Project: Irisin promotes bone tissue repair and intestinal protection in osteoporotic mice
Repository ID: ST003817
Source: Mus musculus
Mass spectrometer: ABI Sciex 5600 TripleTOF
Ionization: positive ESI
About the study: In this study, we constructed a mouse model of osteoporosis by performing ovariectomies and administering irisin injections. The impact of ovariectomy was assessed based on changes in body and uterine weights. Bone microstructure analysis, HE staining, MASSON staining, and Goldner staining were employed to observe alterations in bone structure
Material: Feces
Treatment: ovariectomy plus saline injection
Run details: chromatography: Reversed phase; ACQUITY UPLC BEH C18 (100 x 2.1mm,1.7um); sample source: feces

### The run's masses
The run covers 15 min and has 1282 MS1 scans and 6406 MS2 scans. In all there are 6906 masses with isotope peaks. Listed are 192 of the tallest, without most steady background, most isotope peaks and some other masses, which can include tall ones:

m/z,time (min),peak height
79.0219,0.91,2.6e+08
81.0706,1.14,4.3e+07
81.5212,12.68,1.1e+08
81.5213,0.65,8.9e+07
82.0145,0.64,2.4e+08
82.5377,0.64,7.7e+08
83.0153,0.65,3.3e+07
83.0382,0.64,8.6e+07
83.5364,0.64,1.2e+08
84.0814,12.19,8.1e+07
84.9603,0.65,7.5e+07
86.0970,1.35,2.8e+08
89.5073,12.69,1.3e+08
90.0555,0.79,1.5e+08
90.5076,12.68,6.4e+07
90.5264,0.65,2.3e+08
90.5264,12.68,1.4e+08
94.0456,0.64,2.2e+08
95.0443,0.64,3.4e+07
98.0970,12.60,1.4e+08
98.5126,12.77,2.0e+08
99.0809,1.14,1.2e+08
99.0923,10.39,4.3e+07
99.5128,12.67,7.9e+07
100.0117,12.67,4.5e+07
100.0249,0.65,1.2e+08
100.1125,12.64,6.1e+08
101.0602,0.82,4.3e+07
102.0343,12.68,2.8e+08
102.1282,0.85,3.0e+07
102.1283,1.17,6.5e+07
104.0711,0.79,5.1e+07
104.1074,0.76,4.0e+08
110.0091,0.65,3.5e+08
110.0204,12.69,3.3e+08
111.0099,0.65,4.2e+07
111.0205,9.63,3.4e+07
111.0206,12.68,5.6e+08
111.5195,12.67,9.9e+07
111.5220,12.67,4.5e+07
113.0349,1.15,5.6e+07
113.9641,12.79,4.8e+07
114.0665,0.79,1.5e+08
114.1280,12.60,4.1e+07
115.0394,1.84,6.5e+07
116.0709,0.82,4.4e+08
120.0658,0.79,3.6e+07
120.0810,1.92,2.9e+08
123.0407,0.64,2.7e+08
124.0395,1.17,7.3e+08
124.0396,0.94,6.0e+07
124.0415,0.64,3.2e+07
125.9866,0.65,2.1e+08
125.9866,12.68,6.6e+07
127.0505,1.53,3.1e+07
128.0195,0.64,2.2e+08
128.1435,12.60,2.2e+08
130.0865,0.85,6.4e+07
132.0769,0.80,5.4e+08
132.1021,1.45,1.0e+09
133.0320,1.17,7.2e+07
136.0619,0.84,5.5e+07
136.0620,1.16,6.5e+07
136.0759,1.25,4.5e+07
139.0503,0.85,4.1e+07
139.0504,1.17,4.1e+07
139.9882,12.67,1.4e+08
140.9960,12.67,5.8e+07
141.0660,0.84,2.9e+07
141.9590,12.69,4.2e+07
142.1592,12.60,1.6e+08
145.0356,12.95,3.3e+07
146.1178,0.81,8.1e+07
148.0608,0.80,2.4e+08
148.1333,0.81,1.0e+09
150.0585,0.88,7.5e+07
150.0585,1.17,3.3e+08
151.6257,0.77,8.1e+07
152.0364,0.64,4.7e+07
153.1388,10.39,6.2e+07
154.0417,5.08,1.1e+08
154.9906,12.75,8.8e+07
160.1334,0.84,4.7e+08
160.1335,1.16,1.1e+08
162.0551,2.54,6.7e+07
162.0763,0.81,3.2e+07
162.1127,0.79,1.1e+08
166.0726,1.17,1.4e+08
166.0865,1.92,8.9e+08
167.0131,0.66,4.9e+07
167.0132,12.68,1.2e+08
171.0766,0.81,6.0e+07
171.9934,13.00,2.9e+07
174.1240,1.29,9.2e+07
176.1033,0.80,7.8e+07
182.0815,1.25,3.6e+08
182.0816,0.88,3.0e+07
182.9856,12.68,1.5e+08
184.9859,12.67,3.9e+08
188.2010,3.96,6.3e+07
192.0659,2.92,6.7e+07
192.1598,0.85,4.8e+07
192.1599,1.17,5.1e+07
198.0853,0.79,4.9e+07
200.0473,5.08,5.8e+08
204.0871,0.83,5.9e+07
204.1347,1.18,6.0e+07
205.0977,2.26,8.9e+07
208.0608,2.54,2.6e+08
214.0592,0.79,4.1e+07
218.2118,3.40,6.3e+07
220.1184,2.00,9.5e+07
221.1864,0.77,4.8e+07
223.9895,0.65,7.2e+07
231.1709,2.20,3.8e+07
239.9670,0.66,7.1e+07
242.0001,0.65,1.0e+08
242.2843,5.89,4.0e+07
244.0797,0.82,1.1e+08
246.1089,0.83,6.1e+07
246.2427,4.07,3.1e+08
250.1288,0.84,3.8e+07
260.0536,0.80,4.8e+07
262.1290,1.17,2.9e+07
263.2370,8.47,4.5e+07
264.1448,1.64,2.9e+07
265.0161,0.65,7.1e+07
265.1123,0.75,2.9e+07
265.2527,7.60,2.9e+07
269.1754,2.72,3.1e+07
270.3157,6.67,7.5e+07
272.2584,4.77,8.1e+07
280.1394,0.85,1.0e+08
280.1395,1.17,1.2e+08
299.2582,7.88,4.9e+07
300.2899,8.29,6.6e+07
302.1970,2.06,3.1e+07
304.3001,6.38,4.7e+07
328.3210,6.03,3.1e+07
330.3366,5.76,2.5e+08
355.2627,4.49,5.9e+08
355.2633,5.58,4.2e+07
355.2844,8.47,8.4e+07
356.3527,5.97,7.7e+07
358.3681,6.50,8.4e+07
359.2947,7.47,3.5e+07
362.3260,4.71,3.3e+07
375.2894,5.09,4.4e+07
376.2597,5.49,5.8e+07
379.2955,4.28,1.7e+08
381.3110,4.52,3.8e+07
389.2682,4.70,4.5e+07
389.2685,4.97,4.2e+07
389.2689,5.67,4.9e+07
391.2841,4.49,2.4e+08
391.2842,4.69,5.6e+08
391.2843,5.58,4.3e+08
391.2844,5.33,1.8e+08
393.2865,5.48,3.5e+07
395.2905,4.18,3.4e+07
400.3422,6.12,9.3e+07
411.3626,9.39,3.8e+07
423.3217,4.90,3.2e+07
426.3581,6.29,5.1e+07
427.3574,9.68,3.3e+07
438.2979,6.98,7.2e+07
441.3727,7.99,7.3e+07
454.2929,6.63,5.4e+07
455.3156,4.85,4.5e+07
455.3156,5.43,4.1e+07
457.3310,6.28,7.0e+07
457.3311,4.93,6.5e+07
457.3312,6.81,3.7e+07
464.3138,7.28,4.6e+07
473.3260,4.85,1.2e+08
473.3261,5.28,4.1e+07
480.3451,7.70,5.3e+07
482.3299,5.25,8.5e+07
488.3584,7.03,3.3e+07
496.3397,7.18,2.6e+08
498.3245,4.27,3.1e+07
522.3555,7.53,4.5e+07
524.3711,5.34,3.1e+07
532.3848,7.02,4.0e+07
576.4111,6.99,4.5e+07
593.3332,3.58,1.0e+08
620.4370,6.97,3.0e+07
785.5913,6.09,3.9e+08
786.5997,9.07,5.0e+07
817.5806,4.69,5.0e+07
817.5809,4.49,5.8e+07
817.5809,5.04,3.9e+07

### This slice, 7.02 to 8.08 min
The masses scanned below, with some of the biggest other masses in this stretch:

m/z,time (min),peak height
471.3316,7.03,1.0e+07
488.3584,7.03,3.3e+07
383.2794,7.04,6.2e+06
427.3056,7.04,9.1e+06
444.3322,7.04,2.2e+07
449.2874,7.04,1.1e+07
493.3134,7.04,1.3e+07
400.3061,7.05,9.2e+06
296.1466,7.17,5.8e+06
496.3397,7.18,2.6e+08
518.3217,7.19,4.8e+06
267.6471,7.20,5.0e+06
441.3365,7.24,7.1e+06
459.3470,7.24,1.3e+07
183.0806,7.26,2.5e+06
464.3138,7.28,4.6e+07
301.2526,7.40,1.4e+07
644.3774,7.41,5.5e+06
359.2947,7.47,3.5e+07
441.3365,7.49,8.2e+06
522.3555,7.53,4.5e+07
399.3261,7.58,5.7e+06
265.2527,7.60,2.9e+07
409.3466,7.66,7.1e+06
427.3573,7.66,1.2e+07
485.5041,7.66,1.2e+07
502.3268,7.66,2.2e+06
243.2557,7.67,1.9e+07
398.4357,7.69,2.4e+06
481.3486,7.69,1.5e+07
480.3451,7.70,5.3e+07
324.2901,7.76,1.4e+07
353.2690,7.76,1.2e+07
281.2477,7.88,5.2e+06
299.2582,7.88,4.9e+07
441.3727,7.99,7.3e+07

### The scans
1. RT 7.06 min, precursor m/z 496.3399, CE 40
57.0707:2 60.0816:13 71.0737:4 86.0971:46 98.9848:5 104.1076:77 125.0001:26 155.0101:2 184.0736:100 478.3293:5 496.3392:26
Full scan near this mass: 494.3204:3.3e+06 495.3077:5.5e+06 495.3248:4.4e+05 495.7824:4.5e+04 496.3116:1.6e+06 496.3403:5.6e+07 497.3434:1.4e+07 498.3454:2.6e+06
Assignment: lysophosphatidylcholine; LPC 16:0; C24H50NO7P; [M+H]+.
Peaks:
- 496.3392 C24H51NO7P+ (precursor)
- 478.3293 C24H49NO6P+
- 184.0736 C5H15NO4P+
- 125.0001 C2H6O4P+
- 104.1076 C5H14NO+
- 98.9848 H4O4P+
- 86.0971 C5H12N+
- 60.0816 C3H10N+

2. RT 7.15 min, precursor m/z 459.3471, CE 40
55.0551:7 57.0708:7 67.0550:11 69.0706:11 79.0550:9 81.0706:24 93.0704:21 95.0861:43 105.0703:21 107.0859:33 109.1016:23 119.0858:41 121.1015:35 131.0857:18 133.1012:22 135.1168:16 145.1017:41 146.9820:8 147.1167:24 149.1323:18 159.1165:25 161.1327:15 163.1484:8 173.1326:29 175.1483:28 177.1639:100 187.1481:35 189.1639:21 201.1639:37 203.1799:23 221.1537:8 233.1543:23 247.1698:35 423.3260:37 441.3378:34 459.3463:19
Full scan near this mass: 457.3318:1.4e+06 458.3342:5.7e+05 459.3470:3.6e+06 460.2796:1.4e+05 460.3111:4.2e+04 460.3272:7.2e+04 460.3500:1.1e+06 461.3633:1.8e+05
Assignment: Likely formula C29H46O4 ([M+H]+, ion C29H47O4+). Likely class: Prenol lipids.
Peaks:
- 459.3463 C29H47O4+ (precursor)
- 441.3378 C29H45O3+
- 423.3260 C29H43O2+
- 247.1698 C16H23O2+
- 233.1543 C15H21O2+
- 221.1537 C14H21O2+
- 203.1799 C15H23+
- 201.1639 C15H21+
- 189.1639 C14H21+
- 187.1481 C14H19+
- 177.1639 C13H21+
- 175.1483 C13H19+
- 173.1326 C13H17+
- 163.1484 C12H19+
- 161.1327 C12H17+
- 159.1165 C12H15+
- 149.1323 C11H17+
- 147.1167 C11H15+
- 145.1017 C11H13+
- 135.1168 C10H15+
- 133.1012 C10H13+
- 131.0857 C10H11+
- 121.1015 C9H13+
- 119.0858 C9H11+
- 109.1016 C8H13+
- 107.0859 C8H11+
- 105.0703 C8H9+
- 95.0861 C7H11+
- 93.0704 C7H9+
- 81.0706 C6H9+
- 79.0550 C6H7+
- 69.0706 C5H9+
- 67.0550 C5H7+
- 57.0708 C4H9+
- 55.0551 C4H7+

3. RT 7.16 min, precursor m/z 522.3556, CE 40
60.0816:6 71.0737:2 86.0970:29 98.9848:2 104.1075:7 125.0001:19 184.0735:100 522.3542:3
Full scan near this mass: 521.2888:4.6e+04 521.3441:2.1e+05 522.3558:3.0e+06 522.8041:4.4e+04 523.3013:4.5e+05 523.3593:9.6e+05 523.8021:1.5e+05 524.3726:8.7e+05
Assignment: Lipid: LPC 18:1 (C26H52NO7P, [M+H]+).
Peaks:
- 522.3542 C26H53NO7P+ (precursor)
- 184.0735 C5H15NO4P+
- 125.0001 C2H6O4P+
- 104.1075 C5H14NO+
- 86.0970 C5H12N+
- 60.0816 C3H10N+

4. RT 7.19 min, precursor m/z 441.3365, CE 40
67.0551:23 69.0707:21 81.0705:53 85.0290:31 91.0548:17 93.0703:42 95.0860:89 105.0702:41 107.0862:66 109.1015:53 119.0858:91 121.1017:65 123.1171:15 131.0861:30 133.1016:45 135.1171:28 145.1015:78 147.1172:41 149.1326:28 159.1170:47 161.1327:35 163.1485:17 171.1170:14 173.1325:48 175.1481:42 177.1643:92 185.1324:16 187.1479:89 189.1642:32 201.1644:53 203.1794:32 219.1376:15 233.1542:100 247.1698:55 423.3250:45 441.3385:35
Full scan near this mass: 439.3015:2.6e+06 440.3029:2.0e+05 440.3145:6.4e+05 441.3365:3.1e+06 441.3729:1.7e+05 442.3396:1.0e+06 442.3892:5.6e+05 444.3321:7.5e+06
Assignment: Appears at about the same time as scan 2, and the two masses fit one molecule, C29H46O4, as [M+H]+ there and [M+H-H2O]+ here. So this ion is probably C29H45O3+.
Peaks:
- 441.3385 C29H45O3+ (precursor)
- 247.1698 C16H23O2+
- 233.1542 C15H21O2+
- 203.1794 C15H23+
- 201.1644 C15H21+
- 189.1642 C14H21+
- 187.1479 C14H19+
- 185.1324 C14H17+
- 177.1643 C13H21+
- 175.1481 C13H19+
- 173.1325 C13H17+
- 171.1170 C13H15+
- 163.1485 C12H19+
- 161.1327 C12H17+
- 159.1170 C12H15+
- 149.1326 C11H17+
- 147.1172 C11H15+
- 145.1015 C11H13+
- 135.1171 C10H15+
- 133.1016 C10H13+
- 131.0861 C10H11+
- 123.1171 C9H15+
- 121.1017 C9H13+
- 119.0858 C9H11+
- 109.1015 C8H13+
- 107.0862 C8H11+
- 105.0702 C8H9+
- 95.0860 C7H11+
- 93.0703 C7H9+
- 91.0548 C7H7+
- 85.0290 C4H5O2+
- 81.0705 C6H9+
- 69.0707 C5H9+
- 67.0551 C5H7+

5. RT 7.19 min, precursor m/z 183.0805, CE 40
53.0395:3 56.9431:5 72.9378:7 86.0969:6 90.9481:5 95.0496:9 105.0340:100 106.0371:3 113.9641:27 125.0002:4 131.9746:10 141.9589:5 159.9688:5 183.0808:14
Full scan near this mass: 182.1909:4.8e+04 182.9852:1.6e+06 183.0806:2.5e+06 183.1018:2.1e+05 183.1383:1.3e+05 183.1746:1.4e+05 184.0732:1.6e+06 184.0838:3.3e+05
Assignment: [M+H]+ of C13H10O: Benzophenone, O=C(c1ccccc1)c1ccccc1. Likely class: Benzene and substituted derivatives.
Candidates for C13H10O [M+H]+, with the chance of each:
- 0.95 Benzophenone, O=C(c1ccccc1)c1ccccc1
- 0.05 not listed
Peaks:
- 183.0808 C13H11O+ (precursor)
- 105.0340 C7H5O+ benzoyl
- 95.0496 C6H7O+

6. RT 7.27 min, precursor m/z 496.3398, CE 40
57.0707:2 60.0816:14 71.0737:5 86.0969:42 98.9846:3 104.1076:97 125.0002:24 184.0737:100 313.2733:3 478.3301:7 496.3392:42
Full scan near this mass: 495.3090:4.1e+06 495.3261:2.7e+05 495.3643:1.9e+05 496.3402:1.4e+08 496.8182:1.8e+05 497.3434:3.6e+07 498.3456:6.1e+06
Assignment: [M+H]+ of LPC 16:0, C24H50NO7P (rule-based lipid annotation).
Peaks:
- 496.3392 C24H51NO7P+ (precursor)
- 478.3301 C24H49NO6P+
- 184.0737 C5H15NO4P+
- 125.0002 C2H6O4P+
- 104.1076 C5H14NO+
- 86.0969 C5H12N+
- 60.0816 C3H10N+

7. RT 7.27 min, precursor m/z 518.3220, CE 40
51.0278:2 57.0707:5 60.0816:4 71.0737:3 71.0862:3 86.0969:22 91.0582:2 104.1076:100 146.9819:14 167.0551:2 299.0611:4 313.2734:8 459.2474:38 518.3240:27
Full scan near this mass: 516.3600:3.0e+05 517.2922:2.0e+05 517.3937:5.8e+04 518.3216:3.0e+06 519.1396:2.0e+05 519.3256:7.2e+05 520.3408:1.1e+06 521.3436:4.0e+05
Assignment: This mass peaks at the same time as that of scan 1, and the two masses fit one molecule, C24H50NO7P, as [M+H]+ there and [M+Na]+ here. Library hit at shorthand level: LPC 16:0 | C24H50NO7P | [M+Na]+. Belongs to lysophosphatidylcholine.
Peaks:
- 518.3240 C24H50NNaO7P+ (precursor)
- 146.9819 C2H5NaO4P+
- 104.1076 C5H14NO+
- 86.0969 C5H12N+
- 71.0862 C5H11+
- 60.0816 C3H10N+
- 57.0707 C4H9+

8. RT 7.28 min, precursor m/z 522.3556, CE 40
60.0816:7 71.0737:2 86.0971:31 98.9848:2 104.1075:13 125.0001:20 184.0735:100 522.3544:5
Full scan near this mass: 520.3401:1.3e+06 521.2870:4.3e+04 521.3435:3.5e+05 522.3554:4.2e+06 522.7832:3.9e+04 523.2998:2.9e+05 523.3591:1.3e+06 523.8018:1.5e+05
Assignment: Lipid: LPC 18:1 (C26H52NO7P, [M+H]+).
Peaks:
- 522.3544 C26H53NO7P+ (precursor)
- 184.0735 C5H15NO4P+
- 125.0001 C2H6O4P+
- 104.1075 C5H14NO+
- 86.0971 C5H12N+
- 60.0816 C3H10N+

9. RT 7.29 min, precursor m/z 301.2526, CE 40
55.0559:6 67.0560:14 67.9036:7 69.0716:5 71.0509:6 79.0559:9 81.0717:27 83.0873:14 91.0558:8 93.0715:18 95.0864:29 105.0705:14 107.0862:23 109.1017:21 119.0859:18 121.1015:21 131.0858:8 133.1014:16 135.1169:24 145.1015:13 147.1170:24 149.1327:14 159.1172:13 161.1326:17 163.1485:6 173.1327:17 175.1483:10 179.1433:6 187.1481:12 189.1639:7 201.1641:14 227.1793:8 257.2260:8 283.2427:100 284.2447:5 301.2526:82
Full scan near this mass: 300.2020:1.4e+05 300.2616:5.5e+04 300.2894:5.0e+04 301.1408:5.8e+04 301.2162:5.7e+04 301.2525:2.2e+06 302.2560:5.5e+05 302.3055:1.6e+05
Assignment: Ion formula C21H33O+; adduct and structure open.
Candidates, with the chance of each:
- 0.16 3alpha-hydroxy-5alpha-pregnan-20-one, CC(=O)C1CCC2C3CCC4CC(O)CCC4(C)C3CCC12C as [M+H-H2O]+
- 0.04 5alpha-Pregn-2-en-20-one, CC(=O)C1CCC2C3CCC4CC=CCC4(C)C3CCC12C as [M+H]+
- 0.80 not listed
Peaks:
- 301.2526 C21H33O+ (precursor)
- 283.2427 C21H31+
- 227.1793 C17H23+
- 201.1641 C15H21+
- 189.1639 C14H21+
- 187.1481 C14H19+
- 179.1433 C12H19O+
- 175.1483 C13H19+
- 173.1327 C13H17+
- 163.1485 C12H19+
- 161.1326 C12H17+
- 159.1172 C12H15+
- 149.1327 C11H17+
- 147.1170 C11H15+
- 145.1015 C11H13+
- 135.1169 C10H15+
- 133.1014 C10H13+
- 131.0858 C10H11+
- 121.1015 C9H13+
- 119.0859 C9H11+
- 109.1017 C8H13+
- 107.0862 C8H11+
- 105.0705 C8H9+
- 95.0864 C7H11+

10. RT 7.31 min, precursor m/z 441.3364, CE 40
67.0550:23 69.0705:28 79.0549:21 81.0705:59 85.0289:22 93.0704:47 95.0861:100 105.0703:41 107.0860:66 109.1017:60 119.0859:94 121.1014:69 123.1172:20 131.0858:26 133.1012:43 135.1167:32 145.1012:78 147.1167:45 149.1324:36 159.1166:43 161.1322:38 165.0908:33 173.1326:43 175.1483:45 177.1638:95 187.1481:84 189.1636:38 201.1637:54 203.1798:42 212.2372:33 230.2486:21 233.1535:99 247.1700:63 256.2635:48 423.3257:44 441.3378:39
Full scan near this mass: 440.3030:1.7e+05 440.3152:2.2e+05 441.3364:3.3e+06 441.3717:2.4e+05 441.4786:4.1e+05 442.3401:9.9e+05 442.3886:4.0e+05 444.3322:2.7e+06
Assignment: Elutes with scan 2, and the two masses fit one molecule, C29H46O4, as [M+H]+ there and [M+H-H2O]+ here. That would make the ion C29H45O3+.
Peaks:
- 441.3378 C29H45O3+ (precursor)
- 423.3257 C29H43O2+
- 247.1700 C16H23O2+
- 233.1535 C15H21O2+
- 203.1798 C15H23+
- 201.1637 C15H21+
- 189.1636 C14H21+
- 187.1481 C14H19+
- 177.1638 C13H21+
- 175.1483 C13H19+
- 173.1326 C13H17+
- 165.0908 C10H13O2+
- 161.1322 C12H17+
- 159.1166 C12H15+
- 149.1324 C11H17+
- 147.1167 C11H15+
- 145.1012 C11H13+
- 135.1167 C10H15+
- 133.1012 C10H13+
- 131.0858 C10H11+
- 123.1172 C9H15+
- 121.1014 C9H13+
- 119.0859 C9H11+
- 109.1017 C8H13+
- 107.0860 C8H11+
- 105.0703 C8H9+
- 95.0861 C7H11+
- 93.0704 C7H9+
- 85.0289 C4H5O2+
- 81.0705 C6H9+
- 79.0549 C6H7+
- 69.0705 C5H9+
- 67.0550 C5H7+

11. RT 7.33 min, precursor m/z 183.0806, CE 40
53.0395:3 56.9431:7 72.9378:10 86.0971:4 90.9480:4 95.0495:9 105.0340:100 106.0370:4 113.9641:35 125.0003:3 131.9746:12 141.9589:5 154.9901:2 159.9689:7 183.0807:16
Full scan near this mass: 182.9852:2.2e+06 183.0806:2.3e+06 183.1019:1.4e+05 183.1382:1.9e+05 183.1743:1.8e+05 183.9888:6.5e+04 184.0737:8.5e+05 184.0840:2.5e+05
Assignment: [M+H]+ of C13H10O: Benzophenone, O=C(c1ccccc1)c1ccccc1. Likely class: Benzene and substituted derivatives.
Candidates for C13H10O [M+H]+, with the chance of each:
- 0.95 Benzophenone, O=C(c1ccccc1)c1ccccc1
- 0.05 not listed
Peaks:
- 183.0807 C13H11O+ (precursor)
- 105.0340 C7H5O+ benzoyl
- 95.0495 C6H7O+

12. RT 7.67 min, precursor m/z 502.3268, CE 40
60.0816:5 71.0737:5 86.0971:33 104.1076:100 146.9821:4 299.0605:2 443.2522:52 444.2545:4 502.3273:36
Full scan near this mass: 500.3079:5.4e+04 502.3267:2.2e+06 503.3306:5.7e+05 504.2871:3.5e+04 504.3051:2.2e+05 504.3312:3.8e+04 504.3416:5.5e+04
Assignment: Likely formula C24H50NO6P ([M+Na]+, ion C24H50NNaO6P+). Likely class: Glycerophospholipids.
Peaks:
- 502.3273 C24H50NNaO6P+ (precursor)
- 146.9821 C2H5NaO4P+
- 104.1076 C5H14NO+
- 86.0971 C5H12N+
- 60.0816 C3H10N+

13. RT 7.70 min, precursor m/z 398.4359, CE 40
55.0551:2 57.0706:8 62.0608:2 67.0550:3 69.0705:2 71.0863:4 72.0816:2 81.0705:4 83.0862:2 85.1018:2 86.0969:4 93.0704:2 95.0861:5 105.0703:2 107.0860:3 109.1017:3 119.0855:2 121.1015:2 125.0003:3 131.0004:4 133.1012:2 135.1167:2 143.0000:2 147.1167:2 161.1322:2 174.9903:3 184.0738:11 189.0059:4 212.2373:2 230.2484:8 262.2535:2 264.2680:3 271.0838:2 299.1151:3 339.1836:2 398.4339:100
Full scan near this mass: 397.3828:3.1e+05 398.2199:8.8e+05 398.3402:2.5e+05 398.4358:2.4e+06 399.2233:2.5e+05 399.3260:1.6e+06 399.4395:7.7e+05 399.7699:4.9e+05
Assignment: Fragments with one fitting formula: 147.1167 C11H15+, 135.1167 C10H15+, 133.1012 C10H13+, 121.1015 C9H13+, 119.0855 C9H11+, 109.1017 C8H13+, 107.0860 C8H11+, 105.0703 C8H9+, 95.0861 C7H11+, 93.0704 C7H9+, 86.0969 C5H12N+, 85.1018 C6H13+, 83.0862 C6H11+, 81.0705 C6H9+, 72.0816 C4H10N+, 71.0863 C5H11+, 69.0705 C5H9+, 67.0550 C5H7+, 62.0608 C2H8NO+, 57.0706 C4H9+, 55.0551 C4H7+.

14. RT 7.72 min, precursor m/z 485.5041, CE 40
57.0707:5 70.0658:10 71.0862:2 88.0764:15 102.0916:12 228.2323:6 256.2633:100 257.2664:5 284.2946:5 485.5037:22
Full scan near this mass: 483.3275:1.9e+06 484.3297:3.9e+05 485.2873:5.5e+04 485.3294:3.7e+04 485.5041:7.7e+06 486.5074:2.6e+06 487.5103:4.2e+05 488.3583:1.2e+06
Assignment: Formula candidates: C30H65N2O2+ 0.59. The first would be C30H64N2O2 as [M+H]+. Under C30H65N2O2+: peaks explained: 284.2946 C18H38NO+, 228.2323 C14H30NO+, 102.0916 C5H12NO+, 88.0764 C4H10NO+, 70.0658 C4H8N+, 57.0707 C4H9+.

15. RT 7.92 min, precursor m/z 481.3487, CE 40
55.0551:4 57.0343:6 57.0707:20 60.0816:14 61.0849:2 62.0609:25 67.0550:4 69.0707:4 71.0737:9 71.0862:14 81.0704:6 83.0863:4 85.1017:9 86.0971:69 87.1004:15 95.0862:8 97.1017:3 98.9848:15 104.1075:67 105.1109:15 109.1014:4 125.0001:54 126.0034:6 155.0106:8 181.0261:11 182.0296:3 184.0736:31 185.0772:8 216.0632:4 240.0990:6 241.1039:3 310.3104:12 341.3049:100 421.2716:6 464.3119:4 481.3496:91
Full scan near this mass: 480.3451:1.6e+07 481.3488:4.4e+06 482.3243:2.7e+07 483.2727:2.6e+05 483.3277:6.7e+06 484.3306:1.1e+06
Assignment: Likely formula C24H50NO6P ([M+H]+, ion C24H51NO6P+). Likely class: Glycerophospholipids. The selected precursor is its M+1 isotope peak.

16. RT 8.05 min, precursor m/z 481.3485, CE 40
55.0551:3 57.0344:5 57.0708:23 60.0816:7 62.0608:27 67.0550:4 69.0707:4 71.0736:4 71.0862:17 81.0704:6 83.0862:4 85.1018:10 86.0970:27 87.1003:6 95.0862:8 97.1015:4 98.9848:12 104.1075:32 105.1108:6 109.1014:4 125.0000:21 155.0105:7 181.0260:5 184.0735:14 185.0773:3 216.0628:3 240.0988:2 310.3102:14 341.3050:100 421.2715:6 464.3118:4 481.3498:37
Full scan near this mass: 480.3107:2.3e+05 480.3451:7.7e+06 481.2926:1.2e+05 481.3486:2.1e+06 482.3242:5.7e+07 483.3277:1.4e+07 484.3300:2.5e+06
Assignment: Likely formula C24H50NO6P ([M+H]+, ion C24H51NO6P+). Likely class: Glycerophospholipids. The selected precursor is its M+1 isotope peak.

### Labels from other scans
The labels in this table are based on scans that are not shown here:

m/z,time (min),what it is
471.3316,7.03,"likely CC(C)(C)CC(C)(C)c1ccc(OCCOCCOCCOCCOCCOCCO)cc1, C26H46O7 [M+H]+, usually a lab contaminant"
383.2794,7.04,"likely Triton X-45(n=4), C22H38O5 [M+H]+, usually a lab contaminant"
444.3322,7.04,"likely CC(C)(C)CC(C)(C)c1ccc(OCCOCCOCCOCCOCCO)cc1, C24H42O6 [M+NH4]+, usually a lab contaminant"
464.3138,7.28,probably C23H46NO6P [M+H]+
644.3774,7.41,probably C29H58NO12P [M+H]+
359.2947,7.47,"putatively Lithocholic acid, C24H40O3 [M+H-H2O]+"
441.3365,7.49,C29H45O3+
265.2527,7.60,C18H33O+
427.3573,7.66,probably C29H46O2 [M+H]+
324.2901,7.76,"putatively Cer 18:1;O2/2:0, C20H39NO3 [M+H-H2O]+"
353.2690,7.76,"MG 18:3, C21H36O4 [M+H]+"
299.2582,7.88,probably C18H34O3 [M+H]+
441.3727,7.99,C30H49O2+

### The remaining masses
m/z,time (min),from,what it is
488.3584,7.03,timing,"probably [M+NH4]+ of the molecule that gives 471.3316 (C26H46O7), usually a lab contaminant"
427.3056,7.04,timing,"probably [M+H]+ of the molecule that gives 444.3322 (likely CC(C)(C)CC(C)(C)c1ccc(OCCOCCOCCOCCOCCO)cc1), usually a lab contaminant"
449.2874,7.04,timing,"probably [M+Na]+ of the molecule that gives 444.3322 (likely CC(C)(C)CC(C)(C)c1ccc(OCCOCCOCCOCCOCCO)cc1), usually a lab contaminant"
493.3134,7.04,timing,"probably [M+Na]+ of the molecule that gives 471.3316 (C26H46O7), usually a lab contaminant"
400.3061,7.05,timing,"probably [M+NH4]+ of the molecule that gives 383.2794 (likely Triton X-45(n=4)), usually a lab contaminant"
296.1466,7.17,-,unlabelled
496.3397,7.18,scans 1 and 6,"LPC 16:0, C24H50NO7P [M+H]+"
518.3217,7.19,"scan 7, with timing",probably [M+Na]+ of the molecule that gives 496.3397 (LPC 16:0)
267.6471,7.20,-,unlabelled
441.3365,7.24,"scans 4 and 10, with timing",probably [M+H-H2O]+ of the molecule that gives 459.3470 (C29H46O4)
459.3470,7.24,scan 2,probably C29H46O4 [M+H]+
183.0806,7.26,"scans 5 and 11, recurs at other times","Benzophenone, C13H10O [M+H]+, usually a lab contaminant (perhaps background, or a peak's tail)"
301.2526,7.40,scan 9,C21H33O+
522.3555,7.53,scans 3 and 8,"LPC 18:1, C26H52NO7P [M+H]+"
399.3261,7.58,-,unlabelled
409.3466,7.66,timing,probably [M+H-H2O]+ of the molecule that gives 427.3573 (C29H46O2)
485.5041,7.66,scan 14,unlabelled
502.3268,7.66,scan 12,probably C24H50NO6P [M+Na]+
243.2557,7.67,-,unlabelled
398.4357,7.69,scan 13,unlabelled
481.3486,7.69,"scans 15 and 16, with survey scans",probably an isotope peak of 480.3451
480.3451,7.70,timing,probably [M+H]+ of the molecule that gives 502.3268 (C24H50NO6P)
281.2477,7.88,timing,probably [M+H-H2O]+ of the molecule that gives 299.2582 (C18H34O3)

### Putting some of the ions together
- At 7.03 min, 3 masses probably come from one molecule, likely CC(C)(C)CC(C)(C)c1ccc(OCCOCCOCCOCCOCCOCCO)cc1 (C26H46O7), usually a lab contaminant: 471.3316 [M+H]+, 493.3134 [M+Na]+ and 488.3584 [M+NH4]+.
- At 7.04 min, 3 masses probably come from one molecule, likely CC(C)(C)CC(C)(C)c1ccc(OCCOCCOCCOCCOCCO)cc1 (C24H42O6), usually a lab contaminant: 444.3322 [M+NH4]+, 427.3056 [M+H]+ and 449.2874 [M+Na]+.
- At 7.04 min, 2 masses probably come from one molecule, likely Triton X-45(n=4) (C22H38O5), usually a lab contaminant: 383.2794 [M+H]+ and 400.3061 [M+NH4]+.
- At 7.18 min, 2 masses probably come from one molecule, LPC 16:0 (C24H50NO7P): 496.3397 [M+H]+ and 518.3217 [M+Na]+.
- At 7.24 min, 2 masses probably come from one molecule, C29H46O4: 459.3470 [M+H]+ and 441.3365 [M+H-H2O]+.
- At 7.66 min, 2 masses probably come from one molecule, C24H50NO6P: 502.3268 [M+Na]+ and 480.3451 [M+H]+.
- At 7.66 min, 2 masses probably come from one molecule, C29H46O2: 427.3573 [M+H]+ and 409.3466 [M+H-H2O]+.
- At 7.88 min, 2 masses probably come from one molecule, C18H34O3: 299.2582 [M+H]+ and 281.2477 [M+H-H2O]+.